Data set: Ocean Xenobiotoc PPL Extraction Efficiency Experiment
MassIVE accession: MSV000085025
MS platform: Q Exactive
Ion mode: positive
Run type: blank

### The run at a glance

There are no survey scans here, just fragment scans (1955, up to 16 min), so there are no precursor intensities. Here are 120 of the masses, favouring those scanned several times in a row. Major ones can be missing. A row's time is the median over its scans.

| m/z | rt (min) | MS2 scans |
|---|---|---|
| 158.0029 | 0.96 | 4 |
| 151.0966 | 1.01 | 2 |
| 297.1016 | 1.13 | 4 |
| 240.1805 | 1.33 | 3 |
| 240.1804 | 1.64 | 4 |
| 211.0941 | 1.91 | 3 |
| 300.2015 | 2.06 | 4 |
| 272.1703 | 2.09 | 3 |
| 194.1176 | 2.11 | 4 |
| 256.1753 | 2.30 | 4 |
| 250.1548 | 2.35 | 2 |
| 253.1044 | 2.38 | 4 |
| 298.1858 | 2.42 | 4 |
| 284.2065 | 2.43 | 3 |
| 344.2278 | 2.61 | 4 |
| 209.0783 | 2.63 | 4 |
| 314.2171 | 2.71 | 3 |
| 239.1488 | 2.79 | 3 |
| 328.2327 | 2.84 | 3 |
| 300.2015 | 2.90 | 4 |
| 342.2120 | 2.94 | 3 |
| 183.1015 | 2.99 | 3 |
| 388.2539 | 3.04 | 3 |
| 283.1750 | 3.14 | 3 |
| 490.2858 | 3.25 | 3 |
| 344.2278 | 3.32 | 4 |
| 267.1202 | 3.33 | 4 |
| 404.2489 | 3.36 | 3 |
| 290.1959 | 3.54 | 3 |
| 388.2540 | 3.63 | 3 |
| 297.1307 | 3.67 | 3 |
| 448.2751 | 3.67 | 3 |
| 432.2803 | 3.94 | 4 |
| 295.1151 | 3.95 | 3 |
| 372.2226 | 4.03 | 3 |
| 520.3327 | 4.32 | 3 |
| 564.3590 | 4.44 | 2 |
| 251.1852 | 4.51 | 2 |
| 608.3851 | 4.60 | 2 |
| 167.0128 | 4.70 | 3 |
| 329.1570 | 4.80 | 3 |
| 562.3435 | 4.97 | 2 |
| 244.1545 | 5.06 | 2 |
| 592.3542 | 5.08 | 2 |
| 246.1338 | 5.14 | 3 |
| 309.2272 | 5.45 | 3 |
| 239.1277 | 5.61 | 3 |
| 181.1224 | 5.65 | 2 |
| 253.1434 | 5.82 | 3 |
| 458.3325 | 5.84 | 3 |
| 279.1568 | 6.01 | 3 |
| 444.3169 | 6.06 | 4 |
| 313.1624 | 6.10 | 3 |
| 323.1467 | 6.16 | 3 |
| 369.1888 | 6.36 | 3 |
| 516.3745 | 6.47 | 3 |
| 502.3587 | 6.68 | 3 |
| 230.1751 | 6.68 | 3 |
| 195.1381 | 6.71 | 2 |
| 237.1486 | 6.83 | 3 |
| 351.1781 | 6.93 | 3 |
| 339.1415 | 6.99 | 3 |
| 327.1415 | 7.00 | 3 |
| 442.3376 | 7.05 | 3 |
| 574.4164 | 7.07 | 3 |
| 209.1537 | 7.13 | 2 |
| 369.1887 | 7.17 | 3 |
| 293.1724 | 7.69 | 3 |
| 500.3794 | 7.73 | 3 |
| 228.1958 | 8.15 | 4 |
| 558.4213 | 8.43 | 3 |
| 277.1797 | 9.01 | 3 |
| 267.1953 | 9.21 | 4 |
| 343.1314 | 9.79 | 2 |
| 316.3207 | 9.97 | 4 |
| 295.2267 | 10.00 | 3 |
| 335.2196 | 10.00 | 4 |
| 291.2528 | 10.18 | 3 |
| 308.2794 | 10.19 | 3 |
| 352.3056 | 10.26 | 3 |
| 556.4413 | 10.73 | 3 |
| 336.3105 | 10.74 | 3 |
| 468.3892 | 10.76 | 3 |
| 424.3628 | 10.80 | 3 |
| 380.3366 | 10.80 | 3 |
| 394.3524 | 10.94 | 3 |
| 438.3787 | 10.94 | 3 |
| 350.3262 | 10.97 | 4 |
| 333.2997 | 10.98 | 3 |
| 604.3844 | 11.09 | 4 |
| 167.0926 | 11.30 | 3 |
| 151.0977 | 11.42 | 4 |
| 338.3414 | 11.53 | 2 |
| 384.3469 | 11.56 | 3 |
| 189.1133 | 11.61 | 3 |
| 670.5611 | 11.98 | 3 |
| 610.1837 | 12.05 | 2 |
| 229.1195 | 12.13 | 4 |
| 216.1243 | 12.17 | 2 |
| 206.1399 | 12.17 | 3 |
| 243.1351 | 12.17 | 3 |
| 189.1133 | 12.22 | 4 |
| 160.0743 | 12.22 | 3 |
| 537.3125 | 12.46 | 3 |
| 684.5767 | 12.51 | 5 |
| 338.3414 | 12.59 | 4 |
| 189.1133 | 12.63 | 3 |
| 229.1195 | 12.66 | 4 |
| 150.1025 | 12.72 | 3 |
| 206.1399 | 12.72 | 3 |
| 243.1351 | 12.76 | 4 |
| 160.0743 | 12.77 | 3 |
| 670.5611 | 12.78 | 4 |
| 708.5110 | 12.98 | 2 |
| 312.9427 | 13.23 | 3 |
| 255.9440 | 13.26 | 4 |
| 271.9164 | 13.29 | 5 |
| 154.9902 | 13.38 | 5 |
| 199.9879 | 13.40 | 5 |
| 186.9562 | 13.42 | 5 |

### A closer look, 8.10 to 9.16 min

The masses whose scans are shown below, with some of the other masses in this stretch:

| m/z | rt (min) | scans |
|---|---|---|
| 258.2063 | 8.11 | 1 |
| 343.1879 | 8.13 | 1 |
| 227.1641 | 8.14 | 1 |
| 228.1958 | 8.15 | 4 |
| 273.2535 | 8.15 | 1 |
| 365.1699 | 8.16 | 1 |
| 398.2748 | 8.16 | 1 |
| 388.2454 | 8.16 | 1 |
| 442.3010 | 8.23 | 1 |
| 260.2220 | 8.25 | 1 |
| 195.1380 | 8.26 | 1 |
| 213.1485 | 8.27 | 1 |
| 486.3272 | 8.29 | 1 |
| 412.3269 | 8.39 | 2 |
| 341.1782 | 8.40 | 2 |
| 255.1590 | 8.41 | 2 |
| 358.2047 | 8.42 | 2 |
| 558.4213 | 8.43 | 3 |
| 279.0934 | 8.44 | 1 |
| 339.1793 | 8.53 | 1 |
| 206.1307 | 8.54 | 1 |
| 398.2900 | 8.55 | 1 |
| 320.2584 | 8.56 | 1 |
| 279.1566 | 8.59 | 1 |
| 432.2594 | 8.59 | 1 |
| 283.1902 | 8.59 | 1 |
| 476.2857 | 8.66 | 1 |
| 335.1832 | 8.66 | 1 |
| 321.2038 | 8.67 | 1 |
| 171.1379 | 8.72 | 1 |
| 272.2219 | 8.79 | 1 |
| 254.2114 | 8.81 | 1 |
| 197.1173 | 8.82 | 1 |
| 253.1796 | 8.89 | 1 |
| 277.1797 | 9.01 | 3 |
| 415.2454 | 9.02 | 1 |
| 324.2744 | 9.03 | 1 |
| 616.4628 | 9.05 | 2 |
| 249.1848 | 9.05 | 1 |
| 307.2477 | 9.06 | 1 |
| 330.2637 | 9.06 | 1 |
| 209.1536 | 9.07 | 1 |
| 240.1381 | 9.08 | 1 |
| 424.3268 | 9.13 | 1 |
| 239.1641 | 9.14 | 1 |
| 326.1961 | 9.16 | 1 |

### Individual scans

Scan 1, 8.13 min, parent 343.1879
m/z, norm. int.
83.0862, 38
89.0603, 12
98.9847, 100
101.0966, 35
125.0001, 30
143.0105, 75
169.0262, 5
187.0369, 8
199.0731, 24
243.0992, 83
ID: [M+H]+ of C14H31O7P; best candidate, uncertain: bis(2-butoxyethyl) 2-hydroxyethyl phosphate, CCCCOCCOP(=O)(OCCO)OCCOCCCC. Confidence 0.63.
Candidates for C14H31O7P [M+H]+, with the chance of each:
63% bis(2-butoxyethyl) 2-hydroxyethyl phosphate, CCCCOCCOP(=O)(OCCO)OCCOCCCC
5% CCCCOCCOCCOP(=O)(O)OCCOCCCC (in silico)
32% something else
Fragment ions:
83.0862: C6H11+
89.0603: C4H9O2+
98.9847: H4O4P+
101.0966: C6H13O+
125.0001: C2H6O4P+
143.0105: C2H8O5P+
169.0262: C4H10O5P+
187.0369: C4H12O6P+
199.0731: C6H16O5P+
243.0992: C8H20O6P+

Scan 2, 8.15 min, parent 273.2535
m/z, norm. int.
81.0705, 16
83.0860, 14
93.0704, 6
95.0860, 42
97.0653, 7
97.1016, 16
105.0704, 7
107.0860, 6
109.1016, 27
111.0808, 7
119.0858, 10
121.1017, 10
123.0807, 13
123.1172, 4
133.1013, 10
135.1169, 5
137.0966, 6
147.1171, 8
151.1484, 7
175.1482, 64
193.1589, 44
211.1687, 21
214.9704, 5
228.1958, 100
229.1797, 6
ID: Neutral losses: C2H7N to 228.1958. By mass alone: 151.1484 C11H19+, 97.1016 C7H13+, 83.0860 C6H11+. Candidate ion formulas, none certain: C15H33N2O2+ 0.16. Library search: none.

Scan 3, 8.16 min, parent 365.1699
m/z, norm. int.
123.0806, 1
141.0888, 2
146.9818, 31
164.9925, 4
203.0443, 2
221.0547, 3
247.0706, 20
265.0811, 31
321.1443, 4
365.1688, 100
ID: Appears at about the same time as scan 1, and together they fit one molecule, C14H31O7P, as [M+H]+ there and [M+Na]+ here. From this scan alone: Candidate ion formulas, none certain: C14H31NaO7P+ 0.66. The first would be C14H31O7P as [M+Na]+. Assuming C14H31NaO7P+: peaks explained: 321.1443 C12H27NaO6P+, 265.0811 C8H19NaO6P+, 247.0706 C8H17NaO5P+, 221.0547 C6H15NaO5P+, 203.0443 C6H13NaO4P+, 164.9925 C2H7NaO5P+, 146.9818 C2H5NaO4P+, 141.0888 C6H14NaO2+. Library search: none.

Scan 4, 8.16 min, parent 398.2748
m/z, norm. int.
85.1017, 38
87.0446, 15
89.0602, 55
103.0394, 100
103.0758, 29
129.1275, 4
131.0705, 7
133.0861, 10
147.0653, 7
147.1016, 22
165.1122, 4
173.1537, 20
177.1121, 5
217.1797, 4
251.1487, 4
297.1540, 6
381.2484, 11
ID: [M+NH4]+ of C18H36O8; a weak lead is CCCCCCOCCOCCOCCOCCOCCOCC(=O)O or something close to it. Confidence 0.50.
Candidates for C18H36O8 [M+NH4]+, with the chance of each:
42% CCCCCCOCCOCCOCCOCCOCCOCC(=O)O
58% something else
Fragment ions:
85.1017: C6H13+
87.0446: C4H7O2+
89.0602: C4H9O2+
103.0394: C4H7O3+
103.0758: C5H11O2+
129.1275: C8H17O+
131.0705: C6H11O3+
133.0861: C6H13O3+
147.0653: C6H11O4+
147.1016: C7H15O3+
165.1122: C7H17O4+
173.1537: C10H21O2+
177.1121: C8H17O4+
217.1797: C12H25O3+
251.1487: C11H23O6+
381.2484: C18H37O8+ loss of NH3

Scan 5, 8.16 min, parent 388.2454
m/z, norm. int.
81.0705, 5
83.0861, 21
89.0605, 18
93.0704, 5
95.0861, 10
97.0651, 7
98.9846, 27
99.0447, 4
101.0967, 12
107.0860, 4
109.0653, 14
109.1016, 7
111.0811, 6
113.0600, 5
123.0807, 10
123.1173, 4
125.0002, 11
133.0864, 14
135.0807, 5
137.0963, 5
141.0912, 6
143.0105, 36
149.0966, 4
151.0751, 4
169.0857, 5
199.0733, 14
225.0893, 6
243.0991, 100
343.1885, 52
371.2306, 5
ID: C16H39NO7P+; most likely C16H35O7P as [M+NH4]+. No structure assigned. Confidence 0.80.
Fragment ions:
81.0705: C6H9+
83.0861: C6H11+
89.0605: C4H9O2+
93.0704: C7H9+
95.0861: C7H11+
97.0651: C6H9O+
98.9846: H4O4P+
99.0447: C5H7O2+
101.0967: C6H13O+
107.0860: C8H11+
109.0653: C7H9O+
109.1016: C8H13+
111.0811: C7H11O+
113.0600: C6H9O2+
123.1173: C9H15+
125.0002: C2H6O4P+
133.0864: C6H13O3+
135.0807: C9H11O+
137.0963: C9H13O+
141.0912: C8H13O2+
143.0105: C2H8O5P+
149.0966: C10H13O+
151.0751: C9H11O2+
169.0857: C9H13O3+
199.0733: C6H16O5P+
243.0991: C8H20O6P+
343.1885: C14H32O7P+ loss of C2H7N

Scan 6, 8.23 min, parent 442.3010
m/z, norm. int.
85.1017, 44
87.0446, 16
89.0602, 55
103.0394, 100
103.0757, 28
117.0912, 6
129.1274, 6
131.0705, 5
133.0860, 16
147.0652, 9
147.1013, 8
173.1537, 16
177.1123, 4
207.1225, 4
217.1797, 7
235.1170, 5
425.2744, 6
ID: [M+NH4]+ of C20H40O9; best candidate, uncertain: CCCCCCOCCOCCOCCOCCOCCOCCOCC(=O)O. Confidence 0.57.
Candidates for C20H40O9 [M+NH4]+, with the chance of each:
57% CCCCCCOCCOCCOCCOCCOCCOCCOCC(=O)O
43% something else
Fragment ions:
85.1017: C6H13+
87.0446: C4H7O2+
89.0602: C4H9O2+
103.0394: C4H7O3+
103.0757: C5H11O2+
117.0912: C6H13O2+
129.1274: C8H17O+
131.0705: C6H11O3+
133.0860: C6H13O3+
147.0652: C6H11O4+
147.1013: C7H15O3+
173.1537: C10H21O2+
177.1123: C8H17O4+
207.1225: C9H19O5+
217.1797: C12H25O3+
425.2744: C20H41O9+ loss of NH3

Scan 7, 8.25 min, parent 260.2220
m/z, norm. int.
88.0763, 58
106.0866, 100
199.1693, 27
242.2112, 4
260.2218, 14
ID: [M+H]+ of C14H29NO3, probably N,N-bis(2-hydroxyethyl)decanamide, CCCCCCCCCC(=O)N(CCO)CCO. Confidence 0.77.
Candidates for C14H29NO3 [M+H]+, with the chance of each:
77% N,N-bis(2-hydroxyethyl)decanamide, CCCCCCCCCC(=O)N(CCO)CCO
23% something else
Fragment ions:
88.0763: C4H10NO+
106.0866: C4H12NO2+
199.1693: C12H23O2+ loss of C2H7NO
242.2112: C14H28NO2+ loss of H2O
260.2218: precursor

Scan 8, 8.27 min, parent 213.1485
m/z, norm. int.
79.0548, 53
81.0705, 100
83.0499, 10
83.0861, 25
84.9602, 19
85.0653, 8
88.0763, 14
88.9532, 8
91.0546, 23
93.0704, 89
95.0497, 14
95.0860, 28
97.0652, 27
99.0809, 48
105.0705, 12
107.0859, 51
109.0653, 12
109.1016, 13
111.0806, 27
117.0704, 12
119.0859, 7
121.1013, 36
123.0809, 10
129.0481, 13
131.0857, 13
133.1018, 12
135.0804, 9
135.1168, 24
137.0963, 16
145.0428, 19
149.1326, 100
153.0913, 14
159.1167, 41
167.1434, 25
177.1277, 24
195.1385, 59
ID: Neutral losses: H2O to 195.1385, CH2O2 to 167.1434, 3 H2O to 159.1167, CH2O2 + H2O to 149.1326. By mass alone: 167.1434 C11H19O+, 149.1326 C11H17+, 137.0963 C9H13O+, 135.1168 C10H15+, 121.1013 C9H13+, 111.0806 C7H11O+, 109.1016 C8H13+, 109.0653 C7H9O+, 107.0859 C8H11+, 99.0809 C6H11O+, 97.0652 C6H9O+, 95.0860 C7H11+, 95.0497 C6H7O+, 93.0704 C7H9+, 85.0653 C5H9O+, 83.0861 C6H11+, 83.0499 C5H7O+, 81.0705 C6H9+, 79.0548 C6H7+. No confident formula. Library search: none.

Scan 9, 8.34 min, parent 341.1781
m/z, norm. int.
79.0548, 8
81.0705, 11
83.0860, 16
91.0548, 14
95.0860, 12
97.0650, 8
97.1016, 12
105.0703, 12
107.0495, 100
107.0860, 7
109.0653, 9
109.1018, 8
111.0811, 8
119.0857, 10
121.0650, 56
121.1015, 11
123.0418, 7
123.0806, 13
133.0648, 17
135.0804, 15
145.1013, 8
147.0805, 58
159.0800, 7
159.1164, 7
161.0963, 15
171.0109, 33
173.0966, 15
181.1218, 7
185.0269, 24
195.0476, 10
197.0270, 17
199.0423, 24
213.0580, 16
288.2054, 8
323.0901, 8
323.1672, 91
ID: Tentative composition C18H29O4S+. Confidence 0.76.
Fragment ions:
79.0548: C6H7+
81.0705: C6H9+
83.0860: C6H11+
91.0548: C7H7+
95.0860: C7H11+
97.0650: C6H9O+
97.1016: C7H13+
105.0703: C8H9+
107.0495: C7H7O+
107.0860: C8H11+
109.0653: C7H9O+
109.1018: C8H13+
111.0811: C7H11O+
119.0857: C9H11+
121.0650: C8H9O+
121.1015: C9H13+
133.0648: C9H9O+
135.0804: C9H11O+
145.1013: C11H13+
147.0805: C10H11O+
159.0800: C11H11O+
159.1164: C12H15+
161.0963: C11H13O+
171.0109: C7H7O3S+
173.0966: C12H13O+
185.0269: C8H9O3S+
195.0476: C10H11O2S+
197.0270: C9H9O3S+
199.0423: C9H11O3S+
213.0580: C10H13O3S+
323.1672: C18H27O3S+ loss of H2O

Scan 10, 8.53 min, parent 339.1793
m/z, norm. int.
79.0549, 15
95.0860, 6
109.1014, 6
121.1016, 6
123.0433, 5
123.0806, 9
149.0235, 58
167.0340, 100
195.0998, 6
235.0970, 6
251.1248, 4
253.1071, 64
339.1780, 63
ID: By mass alone: 121.1016 C9H13+, 109.1014 C8H13+, 95.0860 C7H11+, 79.0549 C6H7+. Candidate ion formulas, none certain: C18H27O6+ 0.49. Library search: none.

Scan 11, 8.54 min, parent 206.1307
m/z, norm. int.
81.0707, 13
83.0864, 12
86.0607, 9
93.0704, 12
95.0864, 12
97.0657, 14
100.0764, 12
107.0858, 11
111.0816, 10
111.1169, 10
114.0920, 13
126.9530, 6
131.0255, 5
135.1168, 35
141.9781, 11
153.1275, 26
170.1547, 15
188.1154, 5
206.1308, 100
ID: Tentative composition C10H21ClNO+. Confidence 0.80.
Fragment ions:
81.0707: C6H9+
83.0864: C6H11+
86.0607: C4H8NO+
93.0704: C7H9+
95.0864: C7H11+
97.0657: C6H9O+
100.0764: C5H10NO+
107.0858: C8H11+
111.0816: C7H11O+
111.1169: C8H15+ loss of C2H6ClNO
114.0920: C6H12NO+ loss of C4H9Cl
170.1547: C10H20NO+ loss of HCl
206.1308: precursor

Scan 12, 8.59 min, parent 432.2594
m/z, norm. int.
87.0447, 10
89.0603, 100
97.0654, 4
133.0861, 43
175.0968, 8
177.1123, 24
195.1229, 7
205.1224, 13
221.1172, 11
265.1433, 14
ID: Candidate ion formulas, none certain: C21H38NO8+ 0.81. The first would be C21H34O8 as [M+NH4]+. Assuming C21H38NO8+: peaks explained: 221.1172 C13H17O3+, 205.1224 C13H17O2+, 195.1229 C8H19O5+, 177.1123 C8H17O4+, 175.0968 C8H15O4+, 133.0861 C6H13O3+, 97.0654 C6H9O+, 89.0603 C4H9O2+, 87.0447 C4H7O2+. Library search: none.

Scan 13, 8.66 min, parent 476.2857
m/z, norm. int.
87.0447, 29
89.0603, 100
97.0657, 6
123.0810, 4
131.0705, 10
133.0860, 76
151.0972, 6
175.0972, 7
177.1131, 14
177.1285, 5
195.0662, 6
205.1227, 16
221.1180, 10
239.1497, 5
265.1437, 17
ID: Candidate ion formulas, none certain: C23H42NO9+ 0.79. The first would be C23H38O9 as [M+NH4]+. Assuming C23H42NO9+: peaks explained: 239.1497 C10H23O6+, 221.1180 C13H17O3+, 205.1227 C13H17O2+, 195.0662 C10H11O4+, 177.1285 C12H17O+, 177.1131 C8H17O4+, 175.0972 C8H15O4+, 151.0972 C6H15O4+, 133.0860 C6H13O3+, 131.0705 C6H11O3+, 97.0657 C6H9O+, 89.0603 C4H9O2+, 87.0447 C4H7O2+. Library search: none.

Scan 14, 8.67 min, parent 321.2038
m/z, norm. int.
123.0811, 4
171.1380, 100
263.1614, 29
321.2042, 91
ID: No confident formula. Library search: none.

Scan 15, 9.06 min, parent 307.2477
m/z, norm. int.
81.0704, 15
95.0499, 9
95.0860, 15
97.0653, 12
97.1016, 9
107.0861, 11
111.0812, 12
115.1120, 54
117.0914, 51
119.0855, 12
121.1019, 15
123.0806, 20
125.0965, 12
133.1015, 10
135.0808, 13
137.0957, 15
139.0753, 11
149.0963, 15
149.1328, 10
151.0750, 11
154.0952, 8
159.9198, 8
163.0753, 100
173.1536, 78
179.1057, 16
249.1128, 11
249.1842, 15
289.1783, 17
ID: C16H35O5+; most likely C16H34O5 as [M+H]+. No structure assigned. Confidence 0.80.
Candidates for C16H34O5 [M+H]+, with the chance of each:
11% CCCCOCC(C)OCC(C)OCC(C)OCC(C)O
5% 2-[2-[2-(2-butoxypropoxy)propoxy]propoxy]propan-1-ol, CCCCOC(C)COC(C)COC(C)COC(C)CO
84% something else
Fragment ions:
81.0704: C6H9+
95.0499: C6H7O+
95.0860: C7H11+
97.0653: C6H9O+
97.1016: C7H13+
107.0861: C8H11+
111.0812: C7H11O+
115.1120: C7H15O+
117.0914: C6H13O2+
119.0855: C9H11+
121.1019: C9H13+
125.0965: C8H13O+
133.1015: C10H13+
135.0808: C9H11O+
137.0957: C9H13O+
139.0753: C8H11O2+
149.0963: C10H13O+
149.1328: C11H17+
173.1536: C10H21O2+

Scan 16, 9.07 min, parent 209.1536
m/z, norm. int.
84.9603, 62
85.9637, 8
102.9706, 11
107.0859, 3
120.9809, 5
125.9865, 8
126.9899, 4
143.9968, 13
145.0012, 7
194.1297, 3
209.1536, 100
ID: Ion formula C13H21O2+; adduct and structure open. Another ion of the same compound would help confirm this.

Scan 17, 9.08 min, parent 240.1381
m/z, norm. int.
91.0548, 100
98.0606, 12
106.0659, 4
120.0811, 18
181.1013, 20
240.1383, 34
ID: [M+H]+ of C16H17NO; best candidate, uncertain: N,N-dibenzylacetamide, CC(=O)N(Cc1ccccc1)Cc1ccccc1. Confidence 0.59.
Candidates for C16H17NO [M+H]+, with the chance of each:
59% N,N-dibenzylacetamide, CC(=O)N(Cc1ccccc1)Cc1ccccc1
41% something else
Fragment ions:
91.0548: C7H7+
98.0606: C5H8NO+
106.0659: C7H8N+
120.0811: C8H10N+
181.1013: C14H13+ loss of C2H5NO
240.1383: precursor

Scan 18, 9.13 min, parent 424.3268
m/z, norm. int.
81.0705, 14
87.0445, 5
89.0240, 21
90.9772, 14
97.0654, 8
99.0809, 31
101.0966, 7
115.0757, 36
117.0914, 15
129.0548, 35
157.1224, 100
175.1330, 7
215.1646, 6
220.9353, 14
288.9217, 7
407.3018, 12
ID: [M+NH4]+ of C21H42O7; best candidate, uncertain: C=CCOCC(C)OCC(C)OCC(C)OCC(C)OCC(C)OCC(C)O. Confidence 0.59.
Candidates for C21H42O7 [M+NH4]+, with the chance of each:
59% C=CCOCC(C)OCC(C)OCC(C)OCC(C)OCC(C)OCC(C)O
41% something else
Fragment ions:
81.0705: C6H9+
87.0445: C4H7O2+
89.0240: C3H5O3+
97.0654: C6H9O+
99.0809: C6H11O+
101.0966: C6H13O+
115.0757: C6H11O2+
117.0914: C6H13O2+
129.0548: C6H9O3+
157.1224: C9H17O2+
175.1330: C9H19O3+
215.1646: C12H23O3+
407.3018: C21H43O7+ loss of NH3

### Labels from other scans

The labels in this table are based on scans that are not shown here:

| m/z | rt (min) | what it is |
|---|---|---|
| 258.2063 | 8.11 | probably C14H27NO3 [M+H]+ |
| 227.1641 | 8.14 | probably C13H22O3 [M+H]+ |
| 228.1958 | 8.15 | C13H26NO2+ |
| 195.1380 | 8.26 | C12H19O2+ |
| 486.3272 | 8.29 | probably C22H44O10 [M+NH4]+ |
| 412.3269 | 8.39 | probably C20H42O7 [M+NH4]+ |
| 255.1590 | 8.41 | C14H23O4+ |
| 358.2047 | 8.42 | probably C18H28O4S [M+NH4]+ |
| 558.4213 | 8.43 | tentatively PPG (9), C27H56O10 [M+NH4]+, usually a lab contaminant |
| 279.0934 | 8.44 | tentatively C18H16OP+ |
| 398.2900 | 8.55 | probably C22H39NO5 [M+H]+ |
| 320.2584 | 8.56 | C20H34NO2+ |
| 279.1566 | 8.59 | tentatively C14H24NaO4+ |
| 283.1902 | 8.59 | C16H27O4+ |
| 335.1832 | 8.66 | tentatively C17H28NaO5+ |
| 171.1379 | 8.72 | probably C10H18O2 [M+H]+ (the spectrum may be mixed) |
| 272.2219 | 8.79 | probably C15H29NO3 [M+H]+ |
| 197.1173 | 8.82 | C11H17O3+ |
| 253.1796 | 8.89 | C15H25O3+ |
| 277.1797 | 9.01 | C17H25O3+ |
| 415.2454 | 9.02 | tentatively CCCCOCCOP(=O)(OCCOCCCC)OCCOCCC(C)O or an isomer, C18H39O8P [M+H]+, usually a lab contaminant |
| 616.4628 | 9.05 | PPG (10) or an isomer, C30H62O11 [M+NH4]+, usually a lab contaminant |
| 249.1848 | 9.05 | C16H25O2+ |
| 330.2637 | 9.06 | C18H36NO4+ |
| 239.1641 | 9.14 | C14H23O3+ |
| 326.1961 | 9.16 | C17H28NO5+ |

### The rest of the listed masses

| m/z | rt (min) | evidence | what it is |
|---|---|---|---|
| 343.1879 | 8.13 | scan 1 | tentatively bis(2-butoxyethyl) 2-hydroxyethyl phosphate, C14H31O7P [M+H]+, usually a lab contaminant |
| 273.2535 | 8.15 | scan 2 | not assigned |
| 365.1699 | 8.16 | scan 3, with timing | probably [M+Na]+ of the molecule that gives 343.1879 (tentatively bis(2-butoxyethyl) 2-hydroxyethyl phosphate), usually a lab contaminant |
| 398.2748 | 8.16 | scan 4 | tentatively CCCCCCOCCOCCOCCOCCOCCOCC(=O)O or an isomer, C18H36O8 [M+NH4]+, usually a lab contaminant |
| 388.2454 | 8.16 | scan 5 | probably C16H35O7P [M+NH4]+ |
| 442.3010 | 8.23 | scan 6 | tentatively CCCCCCOCCOCCOCCOCCOCCOCCOCC(=O)O, C20H40O9 [M+NH4]+, usually a lab contaminant |
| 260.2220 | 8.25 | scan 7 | likely N,N-bis(2-hydroxyethyl)decanamide, C14H29NO3 [M+H]+, usually a lab contaminant |
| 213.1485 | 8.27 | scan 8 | not assigned |
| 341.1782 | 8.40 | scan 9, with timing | probably [M+H]+ of the molecule that gives 358.2047 (C18H28O4S) |
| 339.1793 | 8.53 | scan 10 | not assigned |
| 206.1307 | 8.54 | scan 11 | tentatively C10H21ClNO+ |
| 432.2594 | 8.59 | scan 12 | not assigned |
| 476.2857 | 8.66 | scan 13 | not assigned |
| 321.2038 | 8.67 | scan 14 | not assigned |
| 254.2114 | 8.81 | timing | probably [M+H-H2O]+ of the molecule that gives 272.2219 (C15H29NO3) |
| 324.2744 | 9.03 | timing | probably [M+NH4]+ of the molecule that gives 307.2477 (C16H34O5) |
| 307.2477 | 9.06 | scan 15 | probably C16H34O5 [M+H]+ |
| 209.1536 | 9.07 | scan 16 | probably C13H21O2+ |
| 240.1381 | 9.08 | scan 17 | tentatively N,N-dibenzylacetamide, C16H17NO [M+H]+ |
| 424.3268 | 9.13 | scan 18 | tentatively C=CCOCC(C)OCC(C)OCC(C)OCC(C)OCC(C)OCC(C)O, C21H42O7 [M+NH4]+, usually a lab contaminant |

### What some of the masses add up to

- At 8.13 min, 2 masses probably come from one molecule, tentatively bis(2-butoxyethyl) 2-hydroxyethyl phosphate (C14H31O7P), usually a lab contaminant: 343.1879 [M+H]+ and 365.1699 [M+Na]+.
- At 8.42 min, 2 masses probably come from one molecule, C18H28O4S: 358.2047 [M+NH4]+ and 341.1782 [M+H]+.
- At 8.79 min, 2 masses probably come from one molecule, C15H29NO3: 272.2219 [M+H]+ and 254.2114 [M+H-H2O]+.
- At 9.06 min, 2 masses probably come from one molecule, C16H34O5: 307.2477 [M+H]+ and 324.2744 [M+NH4]+.